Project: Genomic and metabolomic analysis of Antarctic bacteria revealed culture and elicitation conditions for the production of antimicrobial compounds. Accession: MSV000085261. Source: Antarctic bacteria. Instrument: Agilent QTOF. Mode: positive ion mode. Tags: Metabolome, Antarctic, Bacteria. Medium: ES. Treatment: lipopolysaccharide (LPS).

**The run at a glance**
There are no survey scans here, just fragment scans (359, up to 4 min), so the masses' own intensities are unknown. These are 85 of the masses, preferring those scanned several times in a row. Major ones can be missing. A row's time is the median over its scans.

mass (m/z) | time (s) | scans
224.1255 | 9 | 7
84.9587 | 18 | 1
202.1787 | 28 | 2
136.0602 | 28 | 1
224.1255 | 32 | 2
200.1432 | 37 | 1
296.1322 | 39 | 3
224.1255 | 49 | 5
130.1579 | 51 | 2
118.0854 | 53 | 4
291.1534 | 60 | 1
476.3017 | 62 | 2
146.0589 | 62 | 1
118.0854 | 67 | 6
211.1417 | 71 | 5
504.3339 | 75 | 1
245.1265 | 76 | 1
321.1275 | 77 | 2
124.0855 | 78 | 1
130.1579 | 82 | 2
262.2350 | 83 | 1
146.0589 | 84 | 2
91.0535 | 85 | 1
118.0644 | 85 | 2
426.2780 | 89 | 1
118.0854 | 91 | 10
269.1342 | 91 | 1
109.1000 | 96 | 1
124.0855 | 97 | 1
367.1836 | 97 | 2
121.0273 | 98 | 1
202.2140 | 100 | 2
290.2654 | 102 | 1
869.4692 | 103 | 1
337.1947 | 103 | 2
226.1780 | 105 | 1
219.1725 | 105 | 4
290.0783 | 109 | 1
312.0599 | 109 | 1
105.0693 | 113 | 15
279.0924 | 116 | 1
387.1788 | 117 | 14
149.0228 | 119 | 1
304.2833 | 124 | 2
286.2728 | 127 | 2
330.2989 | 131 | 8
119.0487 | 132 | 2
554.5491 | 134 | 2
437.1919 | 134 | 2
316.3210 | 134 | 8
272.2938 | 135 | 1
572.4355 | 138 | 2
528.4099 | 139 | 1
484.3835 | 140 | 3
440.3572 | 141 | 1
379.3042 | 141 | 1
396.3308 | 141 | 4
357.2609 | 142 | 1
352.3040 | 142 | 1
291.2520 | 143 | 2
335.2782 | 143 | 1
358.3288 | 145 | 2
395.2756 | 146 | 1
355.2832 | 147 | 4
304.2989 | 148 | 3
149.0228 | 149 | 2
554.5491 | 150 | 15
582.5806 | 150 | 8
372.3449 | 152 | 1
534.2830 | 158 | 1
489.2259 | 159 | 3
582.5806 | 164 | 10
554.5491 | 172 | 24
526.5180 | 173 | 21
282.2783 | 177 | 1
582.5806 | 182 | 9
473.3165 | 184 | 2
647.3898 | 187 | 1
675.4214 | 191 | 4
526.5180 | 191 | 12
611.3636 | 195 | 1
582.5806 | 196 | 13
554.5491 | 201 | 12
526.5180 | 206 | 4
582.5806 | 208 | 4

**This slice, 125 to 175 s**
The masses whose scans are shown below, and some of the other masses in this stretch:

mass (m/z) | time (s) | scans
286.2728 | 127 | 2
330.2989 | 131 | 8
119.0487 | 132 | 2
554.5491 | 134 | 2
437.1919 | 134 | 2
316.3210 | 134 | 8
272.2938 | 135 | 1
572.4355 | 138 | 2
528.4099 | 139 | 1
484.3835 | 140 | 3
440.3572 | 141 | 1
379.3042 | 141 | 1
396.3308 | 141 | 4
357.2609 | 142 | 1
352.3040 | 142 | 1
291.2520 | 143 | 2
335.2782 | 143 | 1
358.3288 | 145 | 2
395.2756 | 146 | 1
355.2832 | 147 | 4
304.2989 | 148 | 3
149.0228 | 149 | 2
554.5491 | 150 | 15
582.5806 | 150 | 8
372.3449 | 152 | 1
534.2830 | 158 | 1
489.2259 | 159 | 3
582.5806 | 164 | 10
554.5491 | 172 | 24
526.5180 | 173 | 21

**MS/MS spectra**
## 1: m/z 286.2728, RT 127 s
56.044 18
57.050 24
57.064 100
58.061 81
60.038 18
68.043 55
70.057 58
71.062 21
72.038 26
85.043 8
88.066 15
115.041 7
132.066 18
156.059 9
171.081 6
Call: Tentative composition C17H36NO2+. Some main peaks are unassigned, so the spectrum may be mixed.

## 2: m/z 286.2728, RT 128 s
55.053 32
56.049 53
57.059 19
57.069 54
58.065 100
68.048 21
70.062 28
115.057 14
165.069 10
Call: Composition C17H36NO2+; not identified further.
Assigned peaks:
  m/z 55.053 C4H7+
  m/z 56.049 C3H6N+
  m/z 57.069 C4H9+
  m/z 58.065 C3H8N+
  m/z 68.048 C4H6N+

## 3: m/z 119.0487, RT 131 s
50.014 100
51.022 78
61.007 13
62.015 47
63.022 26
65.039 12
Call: Composition C8H7O+; not identified further.
Assigned peaks:
  m/z 51.022 C4H3+ (loss of C4H4O)
  m/z 63.022 C5H3+ (loss of C3H4O)
  m/z 65.039 C5H5+ (loss of C3H2O)

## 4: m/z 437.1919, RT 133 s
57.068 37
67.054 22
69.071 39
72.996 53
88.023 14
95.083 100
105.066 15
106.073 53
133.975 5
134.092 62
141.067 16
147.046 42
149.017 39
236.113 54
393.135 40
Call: Tentative composition C24H30NaO6+. A better scan would help confirm this. Some main peaks are unassigned, so the spectrum may be mixed.

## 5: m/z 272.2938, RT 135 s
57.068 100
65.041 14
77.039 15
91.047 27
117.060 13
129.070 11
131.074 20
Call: Tentative composition C17H38NO+. A better scan would help confirm this. Some main peaks are unassigned, so the spectrum may be mixed.

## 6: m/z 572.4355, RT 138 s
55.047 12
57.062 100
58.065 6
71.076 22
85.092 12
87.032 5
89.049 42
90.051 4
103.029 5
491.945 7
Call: Tentative composition C28H62NO10+. A better scan would help confirm this. Some main peaks are unassigned, so the spectrum may be mixed.

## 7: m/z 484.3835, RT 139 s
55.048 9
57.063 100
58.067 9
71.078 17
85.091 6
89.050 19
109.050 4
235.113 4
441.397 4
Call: Tentative composition C24H54NO8+. A better scan would help confirm this. Some main peaks are unassigned, so the spectrum may be mixed.

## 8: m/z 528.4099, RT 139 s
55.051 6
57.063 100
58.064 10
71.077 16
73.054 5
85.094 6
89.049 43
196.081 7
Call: Tentative composition C26H58NO9+. A better scan would help confirm this. Some main peaks are unassigned, so the spectrum may be mixed.

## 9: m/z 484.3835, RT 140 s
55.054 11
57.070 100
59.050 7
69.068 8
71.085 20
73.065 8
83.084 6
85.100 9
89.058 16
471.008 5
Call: Likely formula C24H50O8 ([M+NH4]+, ion C24H54NO8+).
Assigned peaks:
  m/z 55.054 C4H7+
  m/z 57.070 C4H9+
  m/z 59.050 C3H7O+
  m/z 71.085 C5H11+
  m/z 73.065 C4H9O+
  m/z 83.084 C6H11+
  m/z 85.100 C6H13+
  m/z 89.058 C4H9O2+
Structure candidates for C24H50O8 [M+NH4]+, most likely first:
  0.50 CCCCCCCCCCOCCOCCOCCOCCOCCOCCOCCO
  0.05 CC(C)CCCCCCCOCCOCCOCCOCCOCCOCCOCCO
  0.04 CCCCCCCCOCCOCCOCCOCCOCCOCCOCCOCC
  0.41 none of these

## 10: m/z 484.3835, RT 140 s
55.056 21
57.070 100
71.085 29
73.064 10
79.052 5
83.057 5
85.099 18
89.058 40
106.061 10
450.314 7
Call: Likely formula C24H50O8 ([M+NH4]+, ion C24H54NO8+). Class: Organooxygen compounds.
Assigned peaks:
  m/z 55.056 C4H7+
  m/z 57.070 C4H9+
  m/z 71.085 C5H11+
  m/z 73.064 C4H9O+
  m/z 89.058 C4H9O2+
Structure candidates for C24H50O8 [M+NH4]+, most likely first:
  0.50 CCCCCCCCCCOCCOCCOCCOCCOCCOCCOCCO
  0.05 CC(C)CCCCCCCOCCOCCOCCOCCOCCOCCOCCO
  0.04 CCCCCCCCOCCOCCOCCOCCOCCOCCOCCOCC
  0.41 none of these

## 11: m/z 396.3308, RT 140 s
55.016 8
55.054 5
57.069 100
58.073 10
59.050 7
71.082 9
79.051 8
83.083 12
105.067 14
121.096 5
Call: Likely formula C20H42O6 ([M+NH4]+, ion C20H46NO6+). A better scan would help confirm this.
Assigned peaks:
  m/z 55.016 C3H3O+
  m/z 55.054 C4H7+
  m/z 57.069 C4H9+
  m/z 59.050 C3H7O+
Structure candidates for C20H42O6 [M+NH4]+, most likely first:
  0.27 2-[2-[2-[2-(2-decoxyethoxy)ethoxy]ethoxy]ethoxy]ethanol, CCCCCCCCCCOCCOCCOCCOCCOCCO
  0.06 2-[2-[12-[2-(2-hydroxyethoxy)ethoxy]dodecoxy]ethoxy]ethanol, OCCOCCOCCCCCCCCCCCCOCCOCCO
  0.67 none of these

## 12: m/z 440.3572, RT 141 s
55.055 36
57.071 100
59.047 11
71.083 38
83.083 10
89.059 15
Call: Likely formula C22H46O7 ([M+NH4]+, ion C22H50NO7+). Class: Organooxygen compounds.
Assigned peaks:
  m/z 55.055 C4H7+
  m/z 57.071 C4H9+
  m/z 89.059 C4H9O2+
Structure candidates for C22H46O7 [M+NH4]+, most likely first:
  0.50 CCCCCCCCCCOCCOCCOCCOCCOCCOCCO
  0.50 none of these

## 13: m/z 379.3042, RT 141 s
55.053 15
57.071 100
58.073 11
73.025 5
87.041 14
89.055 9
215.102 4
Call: Comes out with scan 11, and together they fit one molecule, C20H42O6, as [M+NH4]+ there and [M+H]+ here. The ion is then C20H43O6+.
Assigned peaks:
  m/z 55.053 C4H7+
  m/z 57.071 C4H9+

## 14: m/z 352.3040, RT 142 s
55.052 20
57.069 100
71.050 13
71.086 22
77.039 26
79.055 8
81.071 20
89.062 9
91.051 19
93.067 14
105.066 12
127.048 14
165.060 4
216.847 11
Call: By mass alone: 81.071 C6H9+, 79.055 C6H7+, 77.039 C6H5+, 71.086 C5H11+, 71.050 C4H7O+, 57.069 C4H9+. No formula scored well. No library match.

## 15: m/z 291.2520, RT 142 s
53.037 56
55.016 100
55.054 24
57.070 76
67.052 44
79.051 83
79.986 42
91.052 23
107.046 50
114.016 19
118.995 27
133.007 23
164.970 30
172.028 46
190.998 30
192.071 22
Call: Tentative composition C16H35O4+. A better scan would help confirm this. Some main peaks are unassigned, so the spectrum may be mixed.

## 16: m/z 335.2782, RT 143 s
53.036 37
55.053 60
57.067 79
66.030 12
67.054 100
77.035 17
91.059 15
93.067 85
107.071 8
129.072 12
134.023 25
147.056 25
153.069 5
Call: Composition C18H39O5+; not identified further. A better scan would help confirm this. Some main peaks are unassigned, so the spectrum may be mixed.

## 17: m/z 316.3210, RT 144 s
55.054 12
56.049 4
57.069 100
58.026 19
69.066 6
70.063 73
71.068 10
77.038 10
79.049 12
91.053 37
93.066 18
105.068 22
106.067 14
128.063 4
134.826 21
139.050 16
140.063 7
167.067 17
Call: Composition C19H42NO2+; not identified further. A better scan would help confirm this. Some main peaks are unassigned, so the spectrum may be mixed.

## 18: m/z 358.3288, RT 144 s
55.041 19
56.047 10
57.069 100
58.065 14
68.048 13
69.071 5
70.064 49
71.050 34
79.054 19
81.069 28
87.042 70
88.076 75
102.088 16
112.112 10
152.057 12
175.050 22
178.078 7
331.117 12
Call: Tentative composition C21H44NO3+. A better scan would help confirm this.
Assigned peaks:
  m/z 57.069 C4H9+
  m/z 58.065 C3H8N+
  m/z 68.048 C4H6N+
  m/z 69.071 C5H9+
  m/z 70.064 C4H8N+
  m/z 71.050 C4H7O+
  m/z 79.054 C6H7+
  m/z 81.069 C6H9+
  m/z 87.042 C4H7O2+
  m/z 88.076 C4H10NO+
  m/z 112.112 C7H14N+

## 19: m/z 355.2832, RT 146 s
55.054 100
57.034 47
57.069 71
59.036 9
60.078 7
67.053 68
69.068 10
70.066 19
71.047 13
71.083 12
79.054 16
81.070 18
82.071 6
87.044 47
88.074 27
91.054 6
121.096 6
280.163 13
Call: By mass alone: 121.096 C4H13N2O2+, 88.074 C4H10NO+, 87.044 C4H7O2+, 81.070 C6H9+, 70.066 C4H8N+, 57.069 C4H9+, 57.034 C3H5O+, 55.054 C4H7+. Often a marker: 70.066 (proline immonium); isomers are possible. No formula scored well. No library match.

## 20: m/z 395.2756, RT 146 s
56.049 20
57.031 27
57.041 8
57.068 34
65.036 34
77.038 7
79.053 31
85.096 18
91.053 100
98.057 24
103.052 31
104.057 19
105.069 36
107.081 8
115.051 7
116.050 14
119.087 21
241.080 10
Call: Tentative composition C23H39O5+. A better scan would help confirm this.

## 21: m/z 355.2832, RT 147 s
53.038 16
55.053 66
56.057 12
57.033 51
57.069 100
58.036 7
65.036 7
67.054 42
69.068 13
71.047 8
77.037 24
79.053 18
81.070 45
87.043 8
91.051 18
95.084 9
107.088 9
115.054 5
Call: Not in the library, but it fragments like MG 18:0 offset by -4.0313 = -H4. Ion C21H39O4+, neutral C21H38O4. The scaffold is a hypothesis.
Assigned peaks:
  m/z 53.038 C4H5+
  m/z 55.053 C4H7+
  m/z 57.033 C3H5O+
  m/z 57.069 C4H9+
  m/z 67.054 C5H7+
  m/z 69.068 C5H9+
  m/z 71.047 C4H7O+
  m/z 77.037 C6H5+
  m/z 79.053 C6H7+
  m/z 81.070 C6H9+
  m/z 95.084 C7H11+
  m/z 115.054 C9H7+

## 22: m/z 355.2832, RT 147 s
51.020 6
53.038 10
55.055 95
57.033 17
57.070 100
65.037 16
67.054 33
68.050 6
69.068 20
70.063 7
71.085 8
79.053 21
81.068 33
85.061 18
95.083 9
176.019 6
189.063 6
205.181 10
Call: Composition C21H39O4+; not identified further.
Assigned peaks:
  m/z 53.038 C4H5+
  m/z 55.055 C4H7+
  m/z 57.033 C3H5O+
  m/z 57.070 C4H9+
  m/z 65.037 C5H5+
  m/z 67.054 C5H7+
  m/z 69.068 C5H9+
  m/z 71.085 C5H11+
  m/z 79.053 C6H7+
  m/z 81.068 C6H9+
  m/z 205.181 C11H25O3+ (loss of C10H14O)

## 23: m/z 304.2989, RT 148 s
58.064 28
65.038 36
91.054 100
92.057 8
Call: [M]+ of C21H38N; probably Benzododecinium, CCCCCCCCCCCC[N+](C)(C)Cc1ccccc1 or a near isomer. Class: Benzene and substituted derivatives.
Assigned peaks:
  m/z 58.064 C3H8N+
  m/z 65.038 C5H5+
  m/z 91.054 C7H7+

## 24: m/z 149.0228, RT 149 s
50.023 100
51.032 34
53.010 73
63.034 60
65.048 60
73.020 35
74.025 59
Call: Tentative composition C8H5O3+. Some main peaks are unassigned, so the spectrum may be mixed.

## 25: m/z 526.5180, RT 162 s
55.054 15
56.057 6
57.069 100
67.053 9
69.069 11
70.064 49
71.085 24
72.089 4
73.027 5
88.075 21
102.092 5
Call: Composition C33H68NO3+; not identified further.
Assigned peaks:
  m/z 55.054 C4H7+
  m/z 57.069 C4H9+
  m/z 67.053 C5H7+
  m/z 69.069 C5H9+
  m/z 71.085 C5H11+
  m/z 73.027 C3H5O2+

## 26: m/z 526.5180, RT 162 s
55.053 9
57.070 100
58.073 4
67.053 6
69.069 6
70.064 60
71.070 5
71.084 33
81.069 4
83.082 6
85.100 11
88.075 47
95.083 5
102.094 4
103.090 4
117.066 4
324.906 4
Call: Composition C33H68NO3+; not identified further.
Assigned peaks:
  m/z 55.053 C4H7+
  m/z 57.070 C4H9+
  m/z 67.053 C5H7+
  m/z 69.069 C5H9+
  m/z 71.084 C5H11+
  m/z 81.069 C6H9+
  m/z 85.100 C6H13+

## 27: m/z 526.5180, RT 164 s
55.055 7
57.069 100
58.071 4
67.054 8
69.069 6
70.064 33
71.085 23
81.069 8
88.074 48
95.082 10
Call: Composition C33H68NO3+; not identified further.
Assigned peaks:
  m/z 55.055 C4H7+
  m/z 57.069 C4H9+
  m/z 67.054 C5H7+
  m/z 69.069 C5H9+
  m/z 71.085 C5H11+
  m/z 81.069 C6H9+

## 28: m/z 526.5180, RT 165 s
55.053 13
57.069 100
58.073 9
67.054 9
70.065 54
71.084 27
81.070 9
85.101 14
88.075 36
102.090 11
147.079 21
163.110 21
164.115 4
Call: Composition C33H68NO3+; not identified further.
Assigned peaks:
  m/z 55.053 C4H7+
  m/z 57.069 C4H9+
  m/z 67.054 C5H7+
  m/z 71.084 C5H11+
  m/z 81.070 C6H9+
  m/z 85.101 C6H13+
  m/z 163.110 C11H15O+

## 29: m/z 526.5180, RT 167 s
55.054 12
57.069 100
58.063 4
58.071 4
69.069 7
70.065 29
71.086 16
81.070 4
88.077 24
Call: Composition C33H68NO3+; not identified further.
Assigned peaks:
  m/z 55.054 C4H7+
  m/z 57.069 C4H9+
  m/z 69.069 C5H9+
  m/z 71.086 C5H11+
  m/z 81.070 C6H9+

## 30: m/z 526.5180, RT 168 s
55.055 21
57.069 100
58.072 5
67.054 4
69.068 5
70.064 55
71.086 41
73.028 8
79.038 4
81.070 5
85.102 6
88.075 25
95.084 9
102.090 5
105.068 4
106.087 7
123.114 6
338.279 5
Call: Composition C33H68NO3+; not identified further.
Assigned peaks:
  m/z 55.055 C4H7+
  m/z 57.069 C4H9+
  m/z 67.054 C5H7+
  m/z 71.086 C5H11+
  m/z 73.028 C3H5O2+
  m/z 79.038 C2H7O3+
  m/z 81.070 C6H9+
  m/z 85.102 C6H13+
  m/z 95.084 C7H11+
  m/z 105.068 C8H9+

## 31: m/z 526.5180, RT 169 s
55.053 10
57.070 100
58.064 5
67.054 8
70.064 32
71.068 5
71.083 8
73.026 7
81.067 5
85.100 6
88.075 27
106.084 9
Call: Composition C33H68NO3+; not identified further.
Assigned peaks:
  m/z 55.053 C4H7+
  m/z 57.070 C4H9+
  m/z 67.054 C5H7+
  m/z 85.100 C6H13+

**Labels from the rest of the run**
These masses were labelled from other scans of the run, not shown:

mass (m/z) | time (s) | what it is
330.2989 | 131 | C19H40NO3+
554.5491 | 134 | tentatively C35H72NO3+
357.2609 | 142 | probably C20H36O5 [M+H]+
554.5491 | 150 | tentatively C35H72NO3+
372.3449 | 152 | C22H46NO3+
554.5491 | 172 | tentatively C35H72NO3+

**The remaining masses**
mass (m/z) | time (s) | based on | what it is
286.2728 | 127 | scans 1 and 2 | tentatively C17H36NO2+ (the spectrum may be mixed)
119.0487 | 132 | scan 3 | C8H7O+
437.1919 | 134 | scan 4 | tentatively C24H30NaO6+ (the spectrum may be mixed)
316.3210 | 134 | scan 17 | probably C19H42NO2+ (the spectrum may be mixed)
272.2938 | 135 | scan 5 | tentatively C17H38NO+ (the spectrum may be mixed)
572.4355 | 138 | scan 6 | tentatively C28H62NO10+ (the spectrum may be mixed), in a PEG-type series, so probably a contaminant
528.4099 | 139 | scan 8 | tentatively C26H58NO9+ (the spectrum may be mixed), in a PEG-type series, so probably a contaminant
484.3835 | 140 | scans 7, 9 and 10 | probably C24H50O8 [M+NH4]+, in a PEG-type series, so probably a contaminant
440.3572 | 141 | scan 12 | probably C22H46O7 [M+NH4]+, in a PEG-type series, so probably a contaminant
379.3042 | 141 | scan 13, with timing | probably [M+H]+ of the molecule that gives 396.3308 (C20H42O6), in a PEG-type series, so probably a contaminant
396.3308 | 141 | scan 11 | probably C20H42O6 [M+NH4]+, in a PEG-type series, so probably a contaminant
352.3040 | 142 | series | likely a PEG-type polymer or detergent, one of a series 44.026 Da apart in neutral mass
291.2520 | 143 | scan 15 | tentatively C16H35O4+ (the spectrum may be mixed)
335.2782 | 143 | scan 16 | probably C18H39O5+ (the spectrum may be mixed)
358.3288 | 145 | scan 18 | tentatively C21H44NO3+
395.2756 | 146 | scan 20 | tentatively C23H39O5+
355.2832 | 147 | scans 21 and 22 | C21H39O4+
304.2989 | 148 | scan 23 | likely Benzododecinium or an isomer, C21H38N [M]+, usually a lab contaminant
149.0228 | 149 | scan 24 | tentatively C8H5O3+ (the spectrum may be mixed)
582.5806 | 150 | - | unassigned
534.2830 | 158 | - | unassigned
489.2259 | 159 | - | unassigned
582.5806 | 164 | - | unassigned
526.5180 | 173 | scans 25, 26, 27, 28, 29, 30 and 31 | C33H68NO3+

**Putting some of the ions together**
- At 141 s, 2 masses probably come from one molecule, C20H42O6, in a PEG-type series, so probably a contaminant: 396.3308 [M+NH4]+ and 379.3042 [M+H]+.